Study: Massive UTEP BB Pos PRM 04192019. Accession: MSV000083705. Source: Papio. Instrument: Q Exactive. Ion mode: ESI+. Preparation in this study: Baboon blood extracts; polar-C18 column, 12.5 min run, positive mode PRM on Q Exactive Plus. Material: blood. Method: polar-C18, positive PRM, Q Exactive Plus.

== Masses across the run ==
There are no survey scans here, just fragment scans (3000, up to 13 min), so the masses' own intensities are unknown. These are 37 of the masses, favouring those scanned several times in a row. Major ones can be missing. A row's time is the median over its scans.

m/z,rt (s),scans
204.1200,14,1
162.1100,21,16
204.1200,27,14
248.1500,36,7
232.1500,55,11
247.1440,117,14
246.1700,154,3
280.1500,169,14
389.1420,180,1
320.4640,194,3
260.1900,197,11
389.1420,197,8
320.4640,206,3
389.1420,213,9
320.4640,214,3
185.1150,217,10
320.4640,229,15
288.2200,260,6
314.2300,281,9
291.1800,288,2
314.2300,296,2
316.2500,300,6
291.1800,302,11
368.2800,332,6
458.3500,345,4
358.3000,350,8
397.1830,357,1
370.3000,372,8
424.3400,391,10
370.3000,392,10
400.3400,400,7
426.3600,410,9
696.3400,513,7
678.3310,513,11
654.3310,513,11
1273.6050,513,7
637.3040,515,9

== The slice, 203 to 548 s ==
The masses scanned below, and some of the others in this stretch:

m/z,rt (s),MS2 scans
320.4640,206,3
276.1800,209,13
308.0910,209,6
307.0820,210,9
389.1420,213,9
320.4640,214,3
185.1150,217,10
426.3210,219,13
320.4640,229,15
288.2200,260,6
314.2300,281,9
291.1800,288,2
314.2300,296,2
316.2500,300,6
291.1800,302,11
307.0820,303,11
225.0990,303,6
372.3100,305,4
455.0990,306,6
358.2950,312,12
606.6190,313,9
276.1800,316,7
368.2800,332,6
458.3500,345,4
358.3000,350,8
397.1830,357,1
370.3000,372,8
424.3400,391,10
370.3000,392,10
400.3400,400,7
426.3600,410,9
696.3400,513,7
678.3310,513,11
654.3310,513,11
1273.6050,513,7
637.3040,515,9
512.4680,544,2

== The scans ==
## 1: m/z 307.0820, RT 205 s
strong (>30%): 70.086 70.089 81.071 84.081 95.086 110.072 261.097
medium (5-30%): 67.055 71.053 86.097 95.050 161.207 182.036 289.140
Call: Small ions: 95.086 C7H11+, 86.097 C5H12N+, 84.081 C5H10N+, 81.071 C6H9+, 67.055 C5H7+.

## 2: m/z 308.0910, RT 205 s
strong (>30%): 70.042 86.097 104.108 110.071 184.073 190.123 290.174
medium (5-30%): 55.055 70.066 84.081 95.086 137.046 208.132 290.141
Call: Small ions: 104.108 C5H14NO+, 95.086 C7H11+, 86.097 C5H12N+, 84.081 C5H10N+, 70.066 C4H8N+, 55.055 C4H7+.

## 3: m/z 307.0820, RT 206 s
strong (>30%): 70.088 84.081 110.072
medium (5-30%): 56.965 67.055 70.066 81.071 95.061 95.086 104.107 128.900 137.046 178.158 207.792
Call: Small ions: 104.107 C5H14NO+, 95.086 C7H11+, 95.061 C5H7N2+, 84.081 C5H10N+, 81.071 C6H9+, 70.066 C4H8N+, 67.055 C5H7+.

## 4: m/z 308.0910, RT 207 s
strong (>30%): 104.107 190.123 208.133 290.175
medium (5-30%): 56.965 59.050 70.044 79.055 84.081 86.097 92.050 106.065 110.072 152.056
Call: Best ion formula, uncertain: C17H11N5Na+. This scan alone may not settle the call.

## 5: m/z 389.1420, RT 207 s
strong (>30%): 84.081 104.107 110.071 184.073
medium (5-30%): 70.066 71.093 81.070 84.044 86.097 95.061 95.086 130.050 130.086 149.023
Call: Small ions: 104.107 C5H14NO+, 95.086 C7H11+, 95.061 C5H7N2+, 86.097 C5H12N+, 84.081 C5H10N+, 81.070 C6H9+, 70.066 C4H8N+.

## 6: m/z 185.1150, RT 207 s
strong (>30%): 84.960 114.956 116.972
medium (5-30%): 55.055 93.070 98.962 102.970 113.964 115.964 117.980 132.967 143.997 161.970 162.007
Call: Likely inorganic or metal-containing ion. This scan alone may not settle the call.

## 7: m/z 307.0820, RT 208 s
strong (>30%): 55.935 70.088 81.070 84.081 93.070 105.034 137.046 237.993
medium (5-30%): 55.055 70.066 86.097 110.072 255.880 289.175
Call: Small ions: 93.070 C7H9+, 86.097 C5H12N+, 84.081 C5H10N+, 81.070 C6H9+, 70.066 C4H8N+, 55.055 C4H7+.

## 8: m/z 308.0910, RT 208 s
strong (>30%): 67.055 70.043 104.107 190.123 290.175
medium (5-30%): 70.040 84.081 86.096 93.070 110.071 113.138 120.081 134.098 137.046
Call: Best ion formula, uncertain: C17H11N5Na+. This scan alone may not settle the call.

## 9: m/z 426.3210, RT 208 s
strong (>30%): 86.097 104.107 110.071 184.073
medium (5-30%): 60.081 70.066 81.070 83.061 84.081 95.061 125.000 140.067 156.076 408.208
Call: Small ions: 104.107 C5H14NO+, 95.061 C5H7N2+, 86.097 C5H12N+, 84.081 C5H10N+, 83.061 C4H7N2+, 81.070 C6H9+, 70.066 C4H8N+, 60.081 C3H10N+.

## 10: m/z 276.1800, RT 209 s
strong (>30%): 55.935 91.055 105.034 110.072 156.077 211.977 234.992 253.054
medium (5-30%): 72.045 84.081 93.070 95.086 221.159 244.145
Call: Ion C13H26NO5+, likely [M+H]+ of C13H25NO5; structure open. This scan alone may not settle the call.
Assigned peaks:
72.045 C3H6NO+
84.081 C5H10N+
91.055 C7H7+
93.070 C7H9+
95.086 C7H11+
105.034 C7H5O+

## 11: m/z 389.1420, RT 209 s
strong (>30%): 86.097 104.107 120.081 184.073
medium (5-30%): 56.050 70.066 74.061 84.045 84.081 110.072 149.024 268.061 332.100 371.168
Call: Small ions: 104.107 C5H14NO+, 86.097 C5H12N+, 84.081 C5H10N+, 84.045 C4H6NO+, 74.061 C3H8NO+, 70.066 C4H8N+, 56.050 C3H6N+.

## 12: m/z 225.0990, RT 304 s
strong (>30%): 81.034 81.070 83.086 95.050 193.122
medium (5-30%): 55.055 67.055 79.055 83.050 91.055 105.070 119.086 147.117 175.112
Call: Small ions: 119.086 C9H11+, 105.070 C8H9+, 91.055 C7H7+, 83.086 C6H11+, 81.070 C6H9+, 79.055 C6H7+, 67.055 C5H7+, 55.055 C4H7+.

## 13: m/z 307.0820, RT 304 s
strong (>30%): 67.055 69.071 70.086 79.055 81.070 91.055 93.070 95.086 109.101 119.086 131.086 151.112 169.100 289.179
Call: Best ion formula, uncertain: C16H11N4O3+. This spectrum alone may not be enough to confirm it.

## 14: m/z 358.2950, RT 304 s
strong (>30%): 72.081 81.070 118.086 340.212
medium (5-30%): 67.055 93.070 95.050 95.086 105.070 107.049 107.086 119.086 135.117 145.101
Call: Best ion formula, uncertain: C20H40NO4+. This scan alone may not settle the call.
Assigned peaks:
67.055 C5H7+
81.070 C6H9+
93.070 C7H9+
95.050 C6H7O+
95.086 C7H11+
105.070 C8H9+
107.049 C7H7O+
107.086 C8H11+
119.086 C9H11+
135.117 C10H15+
145.101 C11H13+

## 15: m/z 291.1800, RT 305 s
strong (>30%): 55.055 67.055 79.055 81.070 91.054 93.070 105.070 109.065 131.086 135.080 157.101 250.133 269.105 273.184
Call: Ion C14H27O6+, likely [M+H]+ of C14H26O6; structure open. This scan alone may not settle the call.
Candidates for C14H26O6 [M+H]+, with the chance of each:
6-[2-(2-butoxyethoxy)ethoxy]-6-oxohexanoic acid, CCCCOCCOCCOC(=O)CCCCC(=O)O, p=0.42
none of these, p=0.58
Assigned peaks:
55.055 C4H7+
67.055 C5H7+
79.055 C6H7+
81.070 C6H9+
91.054 C7H7+
93.070 C7H9+
105.070 C8H9+
109.065 C7H9O+
131.086 C10H11+
135.080 C9H11O+
157.101 C12H13+

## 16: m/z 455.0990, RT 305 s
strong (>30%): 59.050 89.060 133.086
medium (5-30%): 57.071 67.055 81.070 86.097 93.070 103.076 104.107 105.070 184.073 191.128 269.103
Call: Small ions: 105.070 C8H9+, 104.107 C5H14NO+, 93.070 C7H9+, 89.060 C4H9O2+, 86.097 C5H12N+, 81.070 C6H9+, 67.055 C5H7+, 59.050 C3H7O+, 57.071 C4H9+.

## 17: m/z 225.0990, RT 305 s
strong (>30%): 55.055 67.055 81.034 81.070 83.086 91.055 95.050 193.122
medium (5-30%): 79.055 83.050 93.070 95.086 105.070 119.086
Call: Small ions: 119.086 C9H11+, 105.070 C8H9+, 95.086 C7H11+, 93.070 C7H9+, 91.055 C7H7+, 83.086 C6H11+, 81.070 C6H9+, 79.055 C6H7+, 67.055 C5H7+, 55.055 C4H7+.

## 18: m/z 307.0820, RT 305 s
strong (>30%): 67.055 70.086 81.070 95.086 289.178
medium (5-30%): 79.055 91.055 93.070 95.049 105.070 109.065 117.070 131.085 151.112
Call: Best ion formula, uncertain: C16H11N4O3+. This spectrum alone may not be enough to confirm it.

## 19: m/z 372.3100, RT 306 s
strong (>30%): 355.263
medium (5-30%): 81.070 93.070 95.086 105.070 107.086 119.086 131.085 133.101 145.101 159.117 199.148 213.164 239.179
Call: Ion formula C21H42NO4+; adduct and structure open. This scan alone may not settle the call. Some main peaks are unassigned, so the spectrum may be mixed.

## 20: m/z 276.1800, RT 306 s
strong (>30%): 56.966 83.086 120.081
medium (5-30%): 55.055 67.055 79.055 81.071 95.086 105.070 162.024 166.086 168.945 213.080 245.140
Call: Ion formula C13H26NO5+; adduct and structure open. This scan alone may not settle the call.
Assigned peaks:
55.055 C4H7+
67.055 C5H7+
79.055 C6H7+
81.071 C6H9+
83.086 C6H11+
95.086 C7H11+
105.070 C8H9+
245.140 C12H21O5+

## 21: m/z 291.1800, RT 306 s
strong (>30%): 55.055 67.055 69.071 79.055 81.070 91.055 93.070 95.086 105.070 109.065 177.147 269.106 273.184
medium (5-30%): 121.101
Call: Ion C14H27O6+, likely [M+H]+ of C14H26O6; structure open. This scan alone may not settle the call.
Candidates for C14H26O6 [M+H]+, with the chance of each:
6-[2-(2-butoxyethoxy)ethoxy]-6-oxohexanoic acid, CCCCOCCOCCOC(=O)CCCCC(=O)O, p=0.42
none of these, p=0.58
Assigned peaks:
55.055 C4H7+
67.055 C5H7+
69.071 C5H9+
79.055 C6H7+
81.070 C6H9+
91.055 C7H7+
93.070 C7H9+
95.086 C7H11+
105.070 C8H9+
109.065 C7H9O+
121.101 C9H13+

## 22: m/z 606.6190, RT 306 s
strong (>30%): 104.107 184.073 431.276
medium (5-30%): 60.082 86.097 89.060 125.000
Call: Small ions: 104.107 C5H14NO+, 89.060 C4H9O2+, 86.097 C5H12N+, 60.082 C3H10N+.

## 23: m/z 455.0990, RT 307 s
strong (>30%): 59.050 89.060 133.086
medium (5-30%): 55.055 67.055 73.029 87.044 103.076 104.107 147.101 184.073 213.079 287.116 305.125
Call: Small ions: 104.107 C5H14NO+, 89.060 C4H9O2+, 87.044 C4H7O2+, 73.029 C3H5O2+, 67.055 C5H7+, 59.050 C3H7O+, 55.055 C4H7+.

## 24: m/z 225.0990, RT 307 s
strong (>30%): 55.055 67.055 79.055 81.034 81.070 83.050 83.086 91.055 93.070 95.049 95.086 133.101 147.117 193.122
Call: Small ions: 133.101 C10H13+, 95.086 C7H11+, 93.070 C7H9+, 91.055 C7H7+, 83.086 C6H11+, 81.070 C6H9+, 79.055 C6H7+, 67.055 C5H7+, 55.055 C4H7+.

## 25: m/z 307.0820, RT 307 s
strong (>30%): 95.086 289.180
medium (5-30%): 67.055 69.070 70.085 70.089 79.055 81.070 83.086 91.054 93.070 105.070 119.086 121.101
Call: Best ion formula, uncertain: C16H11N4O3+. This spectrum alone may not be enough to confirm it.

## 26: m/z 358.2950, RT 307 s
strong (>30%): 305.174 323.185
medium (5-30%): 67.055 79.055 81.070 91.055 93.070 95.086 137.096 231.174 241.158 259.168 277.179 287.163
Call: Best ion formula, uncertain: C20H40NO4+. This scan alone may not settle the call. Some main peaks are unassigned, so the spectrum may be mixed.

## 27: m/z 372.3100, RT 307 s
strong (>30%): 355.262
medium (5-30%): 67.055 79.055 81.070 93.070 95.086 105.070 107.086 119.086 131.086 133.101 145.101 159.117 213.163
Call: Ion formula C21H42NO4+; adduct and structure open. This scan alone may not settle the call.
Candidates for C21H38O4 [M+NH4]+, with the chance of each:
Rioprostil, CCCCC(C)(O)CC=CC1C(O)CC(=O)C1CCCCCCCO, p=0.11
none of these, p=0.89
Assigned peaks:
67.055 C5H7+
79.055 C6H7+
81.070 C6H9+
93.070 C7H9+
95.086 C7H11+
105.070 C8H9+
107.086 C8H11+
119.086 C9H11+
131.086 C10H11+
133.101 C10H13+
145.101 C11H13+
159.117 C12H15+

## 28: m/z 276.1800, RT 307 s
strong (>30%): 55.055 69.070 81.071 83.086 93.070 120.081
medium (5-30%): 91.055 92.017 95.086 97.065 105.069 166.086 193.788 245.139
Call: Best ion formula, uncertain: C13H26NO5+.
Assigned peaks:
55.055 C4H7+
69.070 C5H9+
81.071 C6H9+
83.086 C6H11+
91.055 C7H7+
93.070 C7H9+
95.086 C7H11+
97.065 C6H9O+
105.069 C8H9+
120.081 C8H10N+
245.139 C12H21O5+

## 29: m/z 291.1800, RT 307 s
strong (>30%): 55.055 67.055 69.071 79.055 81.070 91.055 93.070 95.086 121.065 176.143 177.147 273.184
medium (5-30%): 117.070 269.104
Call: Ion C14H27O6+, likely [M+H]+ of C14H26O6; structure open. This scan alone may not settle the call.
Candidates for C14H26O6 [M+H]+, with the chance of each:
6-[2-(2-butoxyethoxy)ethoxy]-6-oxohexanoic acid, CCCCOCCOCCOC(=O)CCCCC(=O)O, p=0.42
none of these, p=0.58
Assigned peaks:
55.055 C4H7+
67.055 C5H7+
69.071 C5H9+
79.055 C6H7+
81.070 C6H9+
91.055 C7H7+
93.070 C7H9+
95.086 C7H11+
117.070 C9H9+
121.065 C8H9O+

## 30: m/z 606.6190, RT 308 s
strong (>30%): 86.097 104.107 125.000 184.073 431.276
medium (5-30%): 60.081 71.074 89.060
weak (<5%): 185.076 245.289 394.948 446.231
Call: Small ions: 104.107 C5H14NO+, 89.060 C4H9O2+, 86.097 C5H12N+, 60.081 C3H10N+.

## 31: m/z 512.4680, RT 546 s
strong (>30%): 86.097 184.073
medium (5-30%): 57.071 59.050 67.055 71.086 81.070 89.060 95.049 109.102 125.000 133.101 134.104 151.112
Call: Small ions: 109.102 C8H13+, 89.060 C4H9O2+, 86.097 C5H12N+, 81.070 C6H9+, 71.086 C5H11+, 67.055 C5H7+, 59.050 C3H7O+, 57.071 C4H9+.

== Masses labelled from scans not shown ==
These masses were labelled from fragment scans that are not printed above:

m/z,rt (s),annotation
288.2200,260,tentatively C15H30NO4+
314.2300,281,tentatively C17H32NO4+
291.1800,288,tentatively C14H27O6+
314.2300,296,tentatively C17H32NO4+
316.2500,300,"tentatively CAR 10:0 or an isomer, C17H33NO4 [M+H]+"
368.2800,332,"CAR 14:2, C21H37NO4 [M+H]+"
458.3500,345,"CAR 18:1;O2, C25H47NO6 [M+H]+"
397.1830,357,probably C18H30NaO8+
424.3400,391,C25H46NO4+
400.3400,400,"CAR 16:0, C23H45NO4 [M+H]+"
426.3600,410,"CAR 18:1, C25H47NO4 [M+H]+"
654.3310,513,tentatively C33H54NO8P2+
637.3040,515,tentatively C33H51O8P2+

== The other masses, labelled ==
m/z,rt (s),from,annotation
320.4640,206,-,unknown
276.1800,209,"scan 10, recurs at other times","probably C13H25NO5 [M+H]+ (perhaps background, or a peak's tail)"
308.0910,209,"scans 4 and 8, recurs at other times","tentatively C17H11N5Na+ (perhaps background, or a peak's tail)"
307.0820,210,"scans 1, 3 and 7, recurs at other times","unknown (perhaps background, or a peak's tail)"
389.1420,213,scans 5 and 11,unknown
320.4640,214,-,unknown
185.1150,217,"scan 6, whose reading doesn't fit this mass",unknown
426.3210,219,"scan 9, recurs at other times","unknown (perhaps background, or a peak's tail)"
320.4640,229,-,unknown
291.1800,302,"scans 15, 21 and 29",probably C14H26O6 [M+H]+
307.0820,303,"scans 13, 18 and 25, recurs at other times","tentatively C16H11N4O3+ (perhaps background, or a peak's tail)"
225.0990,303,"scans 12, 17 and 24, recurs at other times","unknown (perhaps background, or a peak's tail)"
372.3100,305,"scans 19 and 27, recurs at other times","probably C21H42NO4+ (the spectrum may be mixed) (perhaps background, or a peak's tail)"
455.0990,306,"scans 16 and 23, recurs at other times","unknown (perhaps background, or a peak's tail)"
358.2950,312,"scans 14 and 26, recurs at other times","tentatively C20H40NO4+ (perhaps background, or a peak's tail)"
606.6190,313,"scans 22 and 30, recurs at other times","unknown (perhaps background, or a peak's tail)"
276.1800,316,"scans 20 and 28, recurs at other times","probably C13H26NO5+ (perhaps background, or a peak's tail)"
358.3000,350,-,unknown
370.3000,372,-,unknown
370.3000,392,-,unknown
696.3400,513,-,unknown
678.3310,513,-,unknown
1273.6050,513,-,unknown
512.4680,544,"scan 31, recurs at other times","unknown (perhaps background, or a peak's tail)"